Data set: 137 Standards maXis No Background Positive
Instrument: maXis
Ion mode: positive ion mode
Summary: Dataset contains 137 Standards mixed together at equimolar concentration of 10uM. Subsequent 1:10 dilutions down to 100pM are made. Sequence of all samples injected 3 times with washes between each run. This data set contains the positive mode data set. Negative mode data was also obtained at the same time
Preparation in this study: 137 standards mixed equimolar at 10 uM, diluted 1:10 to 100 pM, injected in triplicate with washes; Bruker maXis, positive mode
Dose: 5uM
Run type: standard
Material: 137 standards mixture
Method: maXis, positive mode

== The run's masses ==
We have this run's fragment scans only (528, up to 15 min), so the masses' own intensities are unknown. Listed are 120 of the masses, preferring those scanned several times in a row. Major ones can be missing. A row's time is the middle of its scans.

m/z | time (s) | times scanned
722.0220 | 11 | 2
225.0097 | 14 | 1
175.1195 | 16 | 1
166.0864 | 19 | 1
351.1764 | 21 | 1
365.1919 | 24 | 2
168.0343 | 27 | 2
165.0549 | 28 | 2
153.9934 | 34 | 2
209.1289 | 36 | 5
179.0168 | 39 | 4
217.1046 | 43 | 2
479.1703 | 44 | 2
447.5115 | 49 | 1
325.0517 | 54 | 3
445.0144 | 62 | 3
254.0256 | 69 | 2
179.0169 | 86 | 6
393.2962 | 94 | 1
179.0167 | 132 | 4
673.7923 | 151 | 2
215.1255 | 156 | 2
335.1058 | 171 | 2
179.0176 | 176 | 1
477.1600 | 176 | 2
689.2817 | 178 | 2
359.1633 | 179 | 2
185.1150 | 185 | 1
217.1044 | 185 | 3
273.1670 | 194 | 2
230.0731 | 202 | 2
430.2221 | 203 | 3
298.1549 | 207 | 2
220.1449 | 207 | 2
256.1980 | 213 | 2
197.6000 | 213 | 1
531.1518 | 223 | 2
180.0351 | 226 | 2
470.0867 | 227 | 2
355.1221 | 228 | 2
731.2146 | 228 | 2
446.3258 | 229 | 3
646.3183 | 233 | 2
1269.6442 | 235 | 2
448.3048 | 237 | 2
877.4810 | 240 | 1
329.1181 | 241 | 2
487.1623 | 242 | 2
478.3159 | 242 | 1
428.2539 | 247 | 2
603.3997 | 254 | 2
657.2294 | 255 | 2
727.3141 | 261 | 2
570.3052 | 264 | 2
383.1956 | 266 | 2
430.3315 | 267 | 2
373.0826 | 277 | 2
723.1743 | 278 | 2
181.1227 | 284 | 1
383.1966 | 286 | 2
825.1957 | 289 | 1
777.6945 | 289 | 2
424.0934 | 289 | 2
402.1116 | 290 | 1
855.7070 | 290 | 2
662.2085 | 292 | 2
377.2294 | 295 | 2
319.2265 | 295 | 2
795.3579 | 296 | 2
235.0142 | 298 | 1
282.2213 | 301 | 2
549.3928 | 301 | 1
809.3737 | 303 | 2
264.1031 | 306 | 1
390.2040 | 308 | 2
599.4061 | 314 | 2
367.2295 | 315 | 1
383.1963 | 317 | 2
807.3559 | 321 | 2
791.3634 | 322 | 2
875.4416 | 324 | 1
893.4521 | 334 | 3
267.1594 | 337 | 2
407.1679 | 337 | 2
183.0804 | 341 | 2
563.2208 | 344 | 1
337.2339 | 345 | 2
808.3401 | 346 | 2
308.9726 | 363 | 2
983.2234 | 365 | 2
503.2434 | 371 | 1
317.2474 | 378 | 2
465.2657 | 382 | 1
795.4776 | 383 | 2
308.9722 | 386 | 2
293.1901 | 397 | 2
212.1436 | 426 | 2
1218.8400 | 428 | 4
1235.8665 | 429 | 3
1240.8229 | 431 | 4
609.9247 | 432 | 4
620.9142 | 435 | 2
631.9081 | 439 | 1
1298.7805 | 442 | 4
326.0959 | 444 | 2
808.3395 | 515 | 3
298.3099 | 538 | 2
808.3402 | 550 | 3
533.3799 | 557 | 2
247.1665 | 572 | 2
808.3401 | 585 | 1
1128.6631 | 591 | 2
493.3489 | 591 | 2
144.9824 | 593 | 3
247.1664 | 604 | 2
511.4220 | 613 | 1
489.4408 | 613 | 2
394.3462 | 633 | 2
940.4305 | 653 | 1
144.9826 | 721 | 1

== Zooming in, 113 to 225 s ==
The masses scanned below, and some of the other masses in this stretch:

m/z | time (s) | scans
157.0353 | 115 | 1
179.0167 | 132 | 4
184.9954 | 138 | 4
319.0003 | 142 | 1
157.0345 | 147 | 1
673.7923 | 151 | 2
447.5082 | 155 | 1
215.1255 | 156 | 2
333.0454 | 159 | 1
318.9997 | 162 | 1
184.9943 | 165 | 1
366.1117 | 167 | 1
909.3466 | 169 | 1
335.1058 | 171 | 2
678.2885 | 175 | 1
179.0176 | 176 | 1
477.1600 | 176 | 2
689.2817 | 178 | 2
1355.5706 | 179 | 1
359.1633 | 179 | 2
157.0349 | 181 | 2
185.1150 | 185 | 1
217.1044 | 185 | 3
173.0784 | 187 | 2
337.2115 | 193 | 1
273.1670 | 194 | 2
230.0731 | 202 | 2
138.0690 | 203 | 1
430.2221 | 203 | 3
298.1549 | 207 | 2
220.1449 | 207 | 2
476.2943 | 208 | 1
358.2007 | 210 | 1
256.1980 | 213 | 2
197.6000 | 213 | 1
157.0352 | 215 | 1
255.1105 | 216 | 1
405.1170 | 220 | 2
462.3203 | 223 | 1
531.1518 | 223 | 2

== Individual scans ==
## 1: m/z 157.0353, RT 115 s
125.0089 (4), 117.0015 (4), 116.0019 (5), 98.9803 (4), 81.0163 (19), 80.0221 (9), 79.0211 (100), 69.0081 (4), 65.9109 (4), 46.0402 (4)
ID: The ion is C4H13O2S2+. Estimated probability 0.99.
Fragment ions:
  79.0211 C2H7OS+
  125.0089 C3H9OS2+

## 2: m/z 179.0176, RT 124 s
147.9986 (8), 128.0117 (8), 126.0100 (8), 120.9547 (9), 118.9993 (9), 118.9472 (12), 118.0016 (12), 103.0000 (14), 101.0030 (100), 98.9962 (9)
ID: Tentative composition C4H12NaO2S2+. Another ion of the same compound would help confirm this. Estimated probability 0.90.
Fragment ions:
  101.0030 C2H6NaOS+

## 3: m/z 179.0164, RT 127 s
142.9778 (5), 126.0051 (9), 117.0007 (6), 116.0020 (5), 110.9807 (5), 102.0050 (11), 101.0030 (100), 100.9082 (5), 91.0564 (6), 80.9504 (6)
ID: Tentative composition C4H12NaO2S2+. Another ion of the same compound would help confirm this. Estimated probability 0.76.
Fragment ions:
  91.0564 C4H11S+
  101.0030 C2H6NaOS+

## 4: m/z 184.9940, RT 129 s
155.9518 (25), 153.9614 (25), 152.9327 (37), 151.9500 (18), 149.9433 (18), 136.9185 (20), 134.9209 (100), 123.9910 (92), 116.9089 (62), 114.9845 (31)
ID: Reads as inorganic or metal-containing ion. Estimated probability 0.80.

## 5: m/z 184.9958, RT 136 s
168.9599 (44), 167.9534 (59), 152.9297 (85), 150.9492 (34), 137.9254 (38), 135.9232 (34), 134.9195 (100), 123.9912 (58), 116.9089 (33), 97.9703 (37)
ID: Reads as inorganic or metal-containing ion. Estimated probability 0.65.

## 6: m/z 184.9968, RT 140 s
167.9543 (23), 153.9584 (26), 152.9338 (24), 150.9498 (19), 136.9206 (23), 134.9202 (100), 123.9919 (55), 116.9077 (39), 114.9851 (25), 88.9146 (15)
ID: Reads as inorganic or metal-containing ion. Estimated probability 0.80.

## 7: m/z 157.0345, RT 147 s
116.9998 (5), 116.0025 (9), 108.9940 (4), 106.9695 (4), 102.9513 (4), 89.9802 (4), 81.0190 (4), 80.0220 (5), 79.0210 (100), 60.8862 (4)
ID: The ion is C4H13O2S2+. This scan alone may not settle the call. Estimated probability 0.93.
Fragment ions:
  79.0210 C2H7OS+

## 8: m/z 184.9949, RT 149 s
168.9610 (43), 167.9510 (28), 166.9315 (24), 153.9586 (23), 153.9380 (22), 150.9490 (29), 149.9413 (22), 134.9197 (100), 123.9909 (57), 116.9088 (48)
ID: Reads as inorganic or metal-containing ion. Estimated probability 0.65.

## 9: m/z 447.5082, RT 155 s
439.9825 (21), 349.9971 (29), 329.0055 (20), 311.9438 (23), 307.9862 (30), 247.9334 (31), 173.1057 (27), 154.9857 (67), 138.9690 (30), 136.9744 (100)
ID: Reads as inorganic or metal-containing ion. Estimated probability 0.65.

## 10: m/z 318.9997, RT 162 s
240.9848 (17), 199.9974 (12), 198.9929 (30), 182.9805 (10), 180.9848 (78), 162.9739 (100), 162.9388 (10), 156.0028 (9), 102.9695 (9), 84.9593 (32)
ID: Reads as inorganic or metal-containing ion. Estimated probability 0.65.

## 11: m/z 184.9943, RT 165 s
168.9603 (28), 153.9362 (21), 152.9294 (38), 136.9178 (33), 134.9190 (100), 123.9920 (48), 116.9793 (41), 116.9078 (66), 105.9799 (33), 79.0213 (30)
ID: Reads as inorganic or metal-containing ion. Estimated probability 0.80.

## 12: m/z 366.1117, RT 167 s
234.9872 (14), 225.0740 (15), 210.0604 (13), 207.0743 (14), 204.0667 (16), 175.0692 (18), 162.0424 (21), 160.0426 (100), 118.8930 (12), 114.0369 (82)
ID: C16H20N3O5S+; most likely C16H19N3O5S as [M+H]+. No structure assigned. Estimated probability 0.90.
Fragment ions:
  114.0369 C5H8NS+
  160.0426 C6H10NO2S+
  162.0424 C8H6N2O2+•
  204.0667 C14H8N2+•
Ranked candidates for C16H19N3O5S [M+H]+:
  Amoxicillin, CC1(C)SC2C(NC(=O)C(N)c3ccc(O)cc3)C(=O)N2C1C(=O)O: 0.10
  CC1(C)SC2C(NC(=O)C(N)c3ccccc3O)C(=O)N2C1C(=O)O: 0.05
  CC1(C)SC2C(NC(=O)C(N)c3cccc(O)c3)C(=O)N2C1C(=O)O: 0.04
  none of these: 0.81

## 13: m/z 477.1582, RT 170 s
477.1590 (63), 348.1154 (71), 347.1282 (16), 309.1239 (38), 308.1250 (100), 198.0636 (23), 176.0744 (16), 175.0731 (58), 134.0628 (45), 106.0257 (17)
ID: [M+Na]+ of C20H22N8O5; best candidate, uncertain: Methotrexate, CN(Cc1cnc2nc(=N)[nH]c(N)c2n1)c1ccc(C(=O)NC(CCC(=O)O)C(=O)O)cc1. Estimated probability 0.56. Likely class: Carboxylic acids and derivatives.
Fragment ions:
  106.0257 C4H5NNaO+
  198.0636 C9H9N3NaO+
  348.1154 C15H15N7NaO2+
  477.1590 precursor
Ranked candidates for C20H22N8O5 [M+Na]+:
  Methotrexate, CN(Cc1cnc2nc(=N)[nH]c(N)c2n1)c1ccc(C(=O)NC(CCC(=O)O)C(=O)O)cc1: 0.56
  CN(Cc1cnc2c(N)nc(N)nc2n1)c1ccc(C(=O)NC(CCC(=O)O)C(=O)O)cc1: 0.05
  none of these: 0.39

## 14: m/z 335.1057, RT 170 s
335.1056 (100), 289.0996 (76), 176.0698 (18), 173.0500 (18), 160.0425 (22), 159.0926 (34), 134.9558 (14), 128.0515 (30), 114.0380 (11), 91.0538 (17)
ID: [M+H]+ of C16H18N2O4S; probably Penicillin G, CC1(C)SC2C(NC(=O)Cc3ccccc3)C(=O)N2C1C(=O)O or a near isomer. This scan alone may not settle the call. Estimated probability 0.83.
Fragment ions:
  91.0538 C7H7+
  160.0425 C6H10NO2S+
  176.0698 C10H10NO2+
  289.0996 C15H17N2O2S+
  335.1056 precursor
Ranked candidates for C16H18N2O4S [M+H]+:
  Penicillin G, CC1(C)SC2C(NC(=O)Cc3ccccc3)C(=O)N2C1C(=O)O: 0.43
  benzylpenillic acid, CC1(C)SC2C(C(=O)O)N=C(Cc3ccccc3)N2C1C(=O)O: 0.27
  benzylpenicillenic acid, CC(C)(S)C(NC=C1N=C(Cc2ccccc2)OC1=O)C(=O)O: 0.09
  CC1(C)SC(C2N=C(Cc3ccccc3)OC2=O)NC1C(=O)O: 0.03
  none of these: 0.18

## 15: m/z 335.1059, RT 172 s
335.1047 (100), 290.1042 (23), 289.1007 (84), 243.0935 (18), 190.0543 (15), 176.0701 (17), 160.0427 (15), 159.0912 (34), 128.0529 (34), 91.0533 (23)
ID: [M+H]+ of C16H18N2O4S; probably Penicillin G, CC1(C)SC2C(NC(=O)Cc3ccccc3)C(=O)N2C1C(=O)O or a near isomer. Estimated probability 0.78. Likely class: Peptidomimetics.
Fragment ions:
  91.0533 C7H7+
  128.0529 C6H10NS+
  159.0912 C10H11N2+
  160.0427 C6H10NO2S+
  176.0701 C10H10NO2+
  243.0935 C14H15N2S+
  289.1007 C15H17N2O2S+
  335.1047 precursor

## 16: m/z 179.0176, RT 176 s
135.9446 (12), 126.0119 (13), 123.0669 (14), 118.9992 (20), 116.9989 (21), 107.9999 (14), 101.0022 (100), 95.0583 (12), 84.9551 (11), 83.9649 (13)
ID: Tentative composition C4H12NaO2S2+. Another ion of the same compound would help confirm this.

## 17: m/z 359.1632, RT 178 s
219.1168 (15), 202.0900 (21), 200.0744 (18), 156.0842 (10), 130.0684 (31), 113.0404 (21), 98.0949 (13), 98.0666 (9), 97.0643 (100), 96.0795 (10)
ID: C16H26N2O5S, [M+H]+: Cilastatin or an isomer (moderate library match). C(CCC=C(NC(=O)C1CC1(C)C)C(=O)O)CSCC(N)C(=O)O. Class: Organic acids and derivatives > Carboxylic acids and derivatives.
Fragment ions:
  97.0643 C6H9O+
  130.0684 C6H12NS+
  156.0842 C8H14NS+
  200.0744 C9H14NO2S+
  202.0900 C9H16NO2S+
  219.1168 C9H19N2O2S+

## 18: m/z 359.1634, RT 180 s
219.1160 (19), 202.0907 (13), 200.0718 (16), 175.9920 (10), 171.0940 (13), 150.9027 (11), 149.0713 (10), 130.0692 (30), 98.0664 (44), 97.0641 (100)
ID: [M+H]+ of C16H26N2O5S; best candidate, uncertain: Cilastatin, CC1(C)CC1C(=O)NC(=CCCCCSCC(N)C(=O)O)C(=O)O. Estimated probability 0.56. Likely class: Carboxylic acids and derivatives.
Fragment ions:
  97.0641 C6H9O+
  149.0713 C8H9N2O+
  171.0940 C8H15N2S+
  219.1160 C9H19N2O2S+
Ranked candidates for C16H26N2O5S [M+H]+:
  Cilastatin, CC1(C)CC1C(=O)NC(=CCCCCSCC(N)C(=O)O)C(=O)O: 0.65
  CC1(C)CC1C(=O)NC(C=CCCCSCC(N)C(=O)O)C(=O)O: 0.07
  CC(N)(SCCCCC=C(NC(=O)C1CC1(C)C)C(=O)O)C(=O)O: 0.05
  none of these: 0.23

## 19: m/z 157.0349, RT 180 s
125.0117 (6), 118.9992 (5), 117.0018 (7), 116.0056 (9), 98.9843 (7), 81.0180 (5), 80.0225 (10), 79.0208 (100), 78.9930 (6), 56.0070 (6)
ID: Tentative composition C4H13O2S2+. The call may need more than this one scan. Estimated probability 0.83.
Fragment ions:
  79.0208 C2H7OS+

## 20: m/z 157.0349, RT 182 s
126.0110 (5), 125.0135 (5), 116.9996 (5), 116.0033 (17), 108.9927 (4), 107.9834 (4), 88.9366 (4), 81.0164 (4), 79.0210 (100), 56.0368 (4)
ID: The ion is C4H13O2S2+. This scan alone may not settle the call. Estimated probability 0.97.
Fragment ions:
  79.0210 C2H7OS+

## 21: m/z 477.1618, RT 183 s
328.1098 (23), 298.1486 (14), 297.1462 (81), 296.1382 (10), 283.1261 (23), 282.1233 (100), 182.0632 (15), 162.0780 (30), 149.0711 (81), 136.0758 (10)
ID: Low-mass fragments fit 136.0758 C8H10NO+. Ranked ion formulas (unconfirmed): C21H25N4O9+ 0.10; C22H29N4O4S2+ 0.09. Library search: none.

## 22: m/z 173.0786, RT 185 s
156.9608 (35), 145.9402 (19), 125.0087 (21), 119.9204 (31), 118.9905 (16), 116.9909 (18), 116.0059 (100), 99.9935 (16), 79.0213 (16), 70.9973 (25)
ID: Formula: undetermined. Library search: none.

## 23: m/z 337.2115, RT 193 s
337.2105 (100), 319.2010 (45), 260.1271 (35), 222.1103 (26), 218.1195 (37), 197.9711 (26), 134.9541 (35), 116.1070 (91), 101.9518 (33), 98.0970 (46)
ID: [M+H]+ of C18H28N2O4; best candidate, uncertain: Acebutolol, CCCC(=O)Nc1ccc(OCC(O)CNC(C)C)c(C(C)=O)c1. Much of the strong signal is not assigned to this ion.

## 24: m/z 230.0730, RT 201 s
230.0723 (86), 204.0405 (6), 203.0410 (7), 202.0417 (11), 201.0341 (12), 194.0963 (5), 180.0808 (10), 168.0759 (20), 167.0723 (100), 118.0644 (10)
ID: The ion is C14H13ClN+. Estimated probability 1.00.
Fragment ions:
  118.0644 C8H8N+
  167.0723 C12H9N+•
  180.0808 C13H10N+
  194.0963 C14H12N+
  201.0341 C12H8ClN+•
  202.0417 C12H9ClN+
  230.0723 precursor
Ranked candidates for C14H14ClNO [M+H-H2O]+:
  3-(4-chlorophenyl)-3-pyridin-2-ylpropan-1-ol, OCCC(c1ccc(Cl)cc1)c1ccccn1: 0.19
  none of these: 0.81

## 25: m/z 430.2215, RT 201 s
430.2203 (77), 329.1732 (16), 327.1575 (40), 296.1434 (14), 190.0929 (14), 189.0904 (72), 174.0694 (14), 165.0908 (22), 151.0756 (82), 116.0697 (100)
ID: The ion is C24H32NO6+. Estimated probability 1.00.
Fragment ions:
  116.0697 C5H10NO2+
  151.0756 C9H11O2+
  165.0908 C10H13O2+
  189.0904 C12H13O2+
  296.1434 C22H18N+
  327.1575 C20H23O4+
  329.1732 C20H25O4+
  430.2203 precursor
Ranked candidates for C24H31NO6 [M]+:
  COc1ccc(CC2c3cc(OC)c(OC)cc3CC[N+]2(C)CCC(=O)[O-])cc1OC: 0.51
  none of these: 0.49

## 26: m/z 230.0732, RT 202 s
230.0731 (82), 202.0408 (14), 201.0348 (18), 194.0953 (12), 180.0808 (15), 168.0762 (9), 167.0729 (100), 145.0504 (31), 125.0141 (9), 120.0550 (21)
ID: The ion is C14H13ClN+. This scan alone may not settle the call. Estimated probability 0.98.
Fragment ions:
  125.0141 C7H6Cl+
  167.0729 C12H9N+•
  180.0808 C13H10N+
  194.0953 C14H12N+
  202.0408 C12H9ClN+
  230.0731 precursor
Ranked candidates for C14H14ClNO [M+H-H2O]+:
  3-(4-chlorophenyl)-3-pyridin-2-ylpropan-1-ol, OCCC(c1ccc(Cl)cc1)c1ccccn1: 0.17
  none of these: 0.83

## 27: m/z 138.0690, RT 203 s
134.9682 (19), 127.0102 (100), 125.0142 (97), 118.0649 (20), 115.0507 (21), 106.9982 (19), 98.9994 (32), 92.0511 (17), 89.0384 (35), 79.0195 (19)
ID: Formula: undetermined. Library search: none.

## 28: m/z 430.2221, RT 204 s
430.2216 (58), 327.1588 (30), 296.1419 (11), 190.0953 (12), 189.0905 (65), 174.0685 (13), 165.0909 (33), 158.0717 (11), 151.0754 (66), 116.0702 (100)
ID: [M]+ of C24H32NO6; best candidate, uncertain: COc1ccc(CC2c3cc(OC)c(OC)cc3CC[N+]2(C)CCC(=O)[O-])cc1OC. Estimated probability 0.50.
Fragment ions:
  116.0702 C5H10NO2+
  151.0754 C9H11O2+
  158.0717 C11H10O+•
  165.0909 C10H13O2+
  189.0905 C12H13O2+
  296.1419 C22H18N+
  327.1588 C20H23O4+
  430.2216 precursor
Ranked candidates for C24H31NO6 [M]+:
  COc1ccc(CC2c3cc(OC)c(OC)cc3CC[N+]2(C)CCC(=O)[O-])cc1OC: 0.50
  none of these: 0.50

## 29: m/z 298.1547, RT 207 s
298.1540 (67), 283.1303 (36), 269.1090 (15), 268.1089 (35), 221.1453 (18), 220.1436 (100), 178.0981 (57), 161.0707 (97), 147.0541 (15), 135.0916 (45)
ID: C17H20N3O2+; most likely C17H19N3O2 as [M+H]+. No structure assigned. Estimated probability 0.80.
Fragment ions:
  135.0916 C8H11N2+
  147.0541 C8H7N2O+
  161.0707 C9H9N2O+
  178.0981 C11H14O2+•
  268.1089 C15H14N3O2+
  283.1303 C16H17N3O2+•
  298.1540 precursor
Ranked candidates for C17H19N3O2 [M+H]+:
  COc1ccc2nc(Cc3ncc(C)c(OC)c3C)[nH]c2c1: 0.44
  C=C1C(C)=C(OC)C(C)=CN1c1nc2ccc(OC)cc2[nH]1: 0.12
  none of these: 0.44

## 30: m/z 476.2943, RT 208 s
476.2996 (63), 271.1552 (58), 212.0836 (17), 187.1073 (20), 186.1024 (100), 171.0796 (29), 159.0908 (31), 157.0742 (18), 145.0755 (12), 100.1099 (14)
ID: Low-mass fragments fit 159.0908 C10H11N2+, 145.0755 C9H9N2+. Commonly read as 159.0908 (tryptophan immonium), though other structures fit. Formula: undetermined. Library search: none.

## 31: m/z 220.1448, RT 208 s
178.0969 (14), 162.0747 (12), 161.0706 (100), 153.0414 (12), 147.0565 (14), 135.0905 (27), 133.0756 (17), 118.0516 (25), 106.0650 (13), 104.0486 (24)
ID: C12H18N3O+; most likely C12H17N3O as [M+H]+. No structure assigned. Estimated probability 0.94. Likely class: Benzene and substituted derivatives.
Fragment ions:
  104.0486 C7H6N+
  106.0650 C7H8N+
  118.0516 C7H6N2+•
  133.0756 C8H9N2+
  135.0905 C8H11N2+
  161.0706 C9H9N2O+
  178.0969 C9H12N3O+
Ranked candidates for C12H17N3O [M+H]+:
  4-[(methylhydrazinylidene)methyl]-N-propan-2-ylbenzamide, CNN=Cc1ccc(C(=O)NC(C)C)cc1: 0.49
  none of these: 0.51

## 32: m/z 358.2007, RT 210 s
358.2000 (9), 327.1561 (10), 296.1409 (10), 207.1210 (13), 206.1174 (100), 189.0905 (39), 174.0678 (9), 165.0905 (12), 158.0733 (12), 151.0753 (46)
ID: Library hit: Laudanosine; C21H27NO4; [M+H]+; COc1ccc(CC2c3cc(OC)c(OC)cc3CCN2C)cc1OC.
Fragment ions:
  151.0753 C9H11O2+
  165.0905 C10H13O2+
  189.0905 C12H13O2+
  206.1174 C12H16NO2+
  296.1409 C19H20O3+•
  358.2000 precursor

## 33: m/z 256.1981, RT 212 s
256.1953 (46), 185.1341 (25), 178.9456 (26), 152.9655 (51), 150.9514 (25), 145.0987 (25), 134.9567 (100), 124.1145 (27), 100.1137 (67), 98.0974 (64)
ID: Formula: undetermined. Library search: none.

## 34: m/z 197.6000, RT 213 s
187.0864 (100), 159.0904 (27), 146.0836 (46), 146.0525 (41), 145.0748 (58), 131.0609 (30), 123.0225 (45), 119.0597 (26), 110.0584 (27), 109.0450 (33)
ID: Formula: undetermined. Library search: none.

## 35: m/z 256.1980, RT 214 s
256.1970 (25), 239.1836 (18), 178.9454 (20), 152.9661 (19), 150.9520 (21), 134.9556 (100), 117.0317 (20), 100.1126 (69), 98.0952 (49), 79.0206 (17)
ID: Formula: undetermined. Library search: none.

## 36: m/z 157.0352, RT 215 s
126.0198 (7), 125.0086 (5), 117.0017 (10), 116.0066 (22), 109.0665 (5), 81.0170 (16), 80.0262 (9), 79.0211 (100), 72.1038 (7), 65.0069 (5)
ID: Tentative composition C4H13O2S2+. The call may need more than this one scan. Estimated probability 0.83.
Fragment ions:
  79.0211 C2H7OS+
  125.0086 C3H9OS2+

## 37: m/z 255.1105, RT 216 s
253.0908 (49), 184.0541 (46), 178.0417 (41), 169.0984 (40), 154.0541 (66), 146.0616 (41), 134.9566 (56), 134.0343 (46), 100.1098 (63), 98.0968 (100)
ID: The ion is C13H16N2NaO2+. Another ion of the same compound would help confirm this. Much of the strong signal is not assigned to this ion.

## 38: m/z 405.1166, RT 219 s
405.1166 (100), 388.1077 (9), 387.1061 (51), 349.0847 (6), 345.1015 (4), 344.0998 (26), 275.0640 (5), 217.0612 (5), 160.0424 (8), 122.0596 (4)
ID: [M+H]+ of C19H15F3N4O3: Tosufloxacin, NC1CCN(c2nc3c(cc2F)c(=O)c(C(=O)O)cn3-c2ccc(F)cc2F)C1. Estimated probability 0.93. Likely class: Diazanaphthalenes. This scan alone may not settle the call.
Fragment ions:
  122.0596 C7H8NO+
  160.0424 C9H5FN2+•
  217.0612 C11H9N2O3+
  275.0640 C11H10F3N2O3+
  344.0998 C18H13F3N3O+
  387.1061 C19H14F3N4O2+
  405.1166 precursor
Ranked candidates for C19H15F3N4O3 [M+H]+:
  Tosufloxacin, NC1CCN(c2nc3c(cc2F)c(=O)c(C(=O)O)cn3-c2ccc(F)cc2F)C1: 0.93
  none of these: 0.07

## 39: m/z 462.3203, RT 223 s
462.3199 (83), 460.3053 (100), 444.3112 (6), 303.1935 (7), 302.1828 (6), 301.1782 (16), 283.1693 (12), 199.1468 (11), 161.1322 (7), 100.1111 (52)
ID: The ion is C27H44NO5+. This scan alone may not settle the call.

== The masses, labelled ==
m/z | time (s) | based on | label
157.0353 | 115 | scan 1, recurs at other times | C4H13O2S2+ (perhaps background, or a peak's tail)
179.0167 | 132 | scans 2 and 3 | tentatively C4H12NaO2S2+
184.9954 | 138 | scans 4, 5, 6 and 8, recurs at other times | probably an inorganic or metal-containing ion (perhaps background, or a peak's tail)
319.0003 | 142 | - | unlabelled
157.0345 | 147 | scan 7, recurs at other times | probably C4H13O2S2+ (perhaps background, or a peak's tail)
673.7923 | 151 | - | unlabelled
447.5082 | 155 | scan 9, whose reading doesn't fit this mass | unlabelled
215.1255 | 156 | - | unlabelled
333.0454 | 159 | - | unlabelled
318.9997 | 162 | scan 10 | probably an inorganic or metal-containing ion
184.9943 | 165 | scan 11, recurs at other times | probably an inorganic or metal-containing ion (perhaps background, or a peak's tail)
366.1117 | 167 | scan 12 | probably C16H19N3O5S [M+H]+
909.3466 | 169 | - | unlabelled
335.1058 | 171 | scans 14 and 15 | likely Penicillin G or an isomer, C16H18N2O4S [M+H]+
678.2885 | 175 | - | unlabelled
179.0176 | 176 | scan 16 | tentatively C4H12NaO2S2+
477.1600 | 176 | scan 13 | tentatively Methotrexate, C20H22N8O5 [M+Na]+
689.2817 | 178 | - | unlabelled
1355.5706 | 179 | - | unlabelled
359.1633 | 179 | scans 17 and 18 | tentatively Cilastatin or an isomer, C16H26N2O5S [M+H]+
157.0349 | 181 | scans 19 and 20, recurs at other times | tentatively C4H13O2S2+ (perhaps background, or a peak's tail)
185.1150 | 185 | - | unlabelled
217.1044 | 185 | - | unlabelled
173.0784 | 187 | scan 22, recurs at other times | unlabelled (perhaps background, or a peak's tail)
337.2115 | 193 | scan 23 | tentatively Acebutolol, C18H28N2O4 [M+H]+ (the spectrum may be mixed)
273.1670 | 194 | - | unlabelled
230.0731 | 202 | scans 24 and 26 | C14H13ClN+
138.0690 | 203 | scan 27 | unlabelled
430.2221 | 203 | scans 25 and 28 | tentatively COc1ccc(CC2c3cc(OC)c(OC)cc3CC[N+]2(C)CCC(=O)[O-])cc1OC, C24H32NO6 [M]+
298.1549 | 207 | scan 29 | probably C17H19N3O2 [M+H]+
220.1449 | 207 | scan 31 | probably C12H17N3O [M+H]+
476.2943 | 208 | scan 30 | unlabelled
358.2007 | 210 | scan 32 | putatively Laudanosine, C21H27NO4 [M+H]+
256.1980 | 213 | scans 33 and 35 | unlabelled
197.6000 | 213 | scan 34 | unlabelled
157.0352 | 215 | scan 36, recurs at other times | tentatively C4H13O2S2+ (perhaps background, or a peak's tail)
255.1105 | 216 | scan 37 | probably C13H16N2NaO2+ (the spectrum may be mixed)
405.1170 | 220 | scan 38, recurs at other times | likely Tosufloxacin, C19H15F3N4O3 [M+H]+ (perhaps background, or a peak's tail)
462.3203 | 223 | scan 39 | probably C27H44NO5+
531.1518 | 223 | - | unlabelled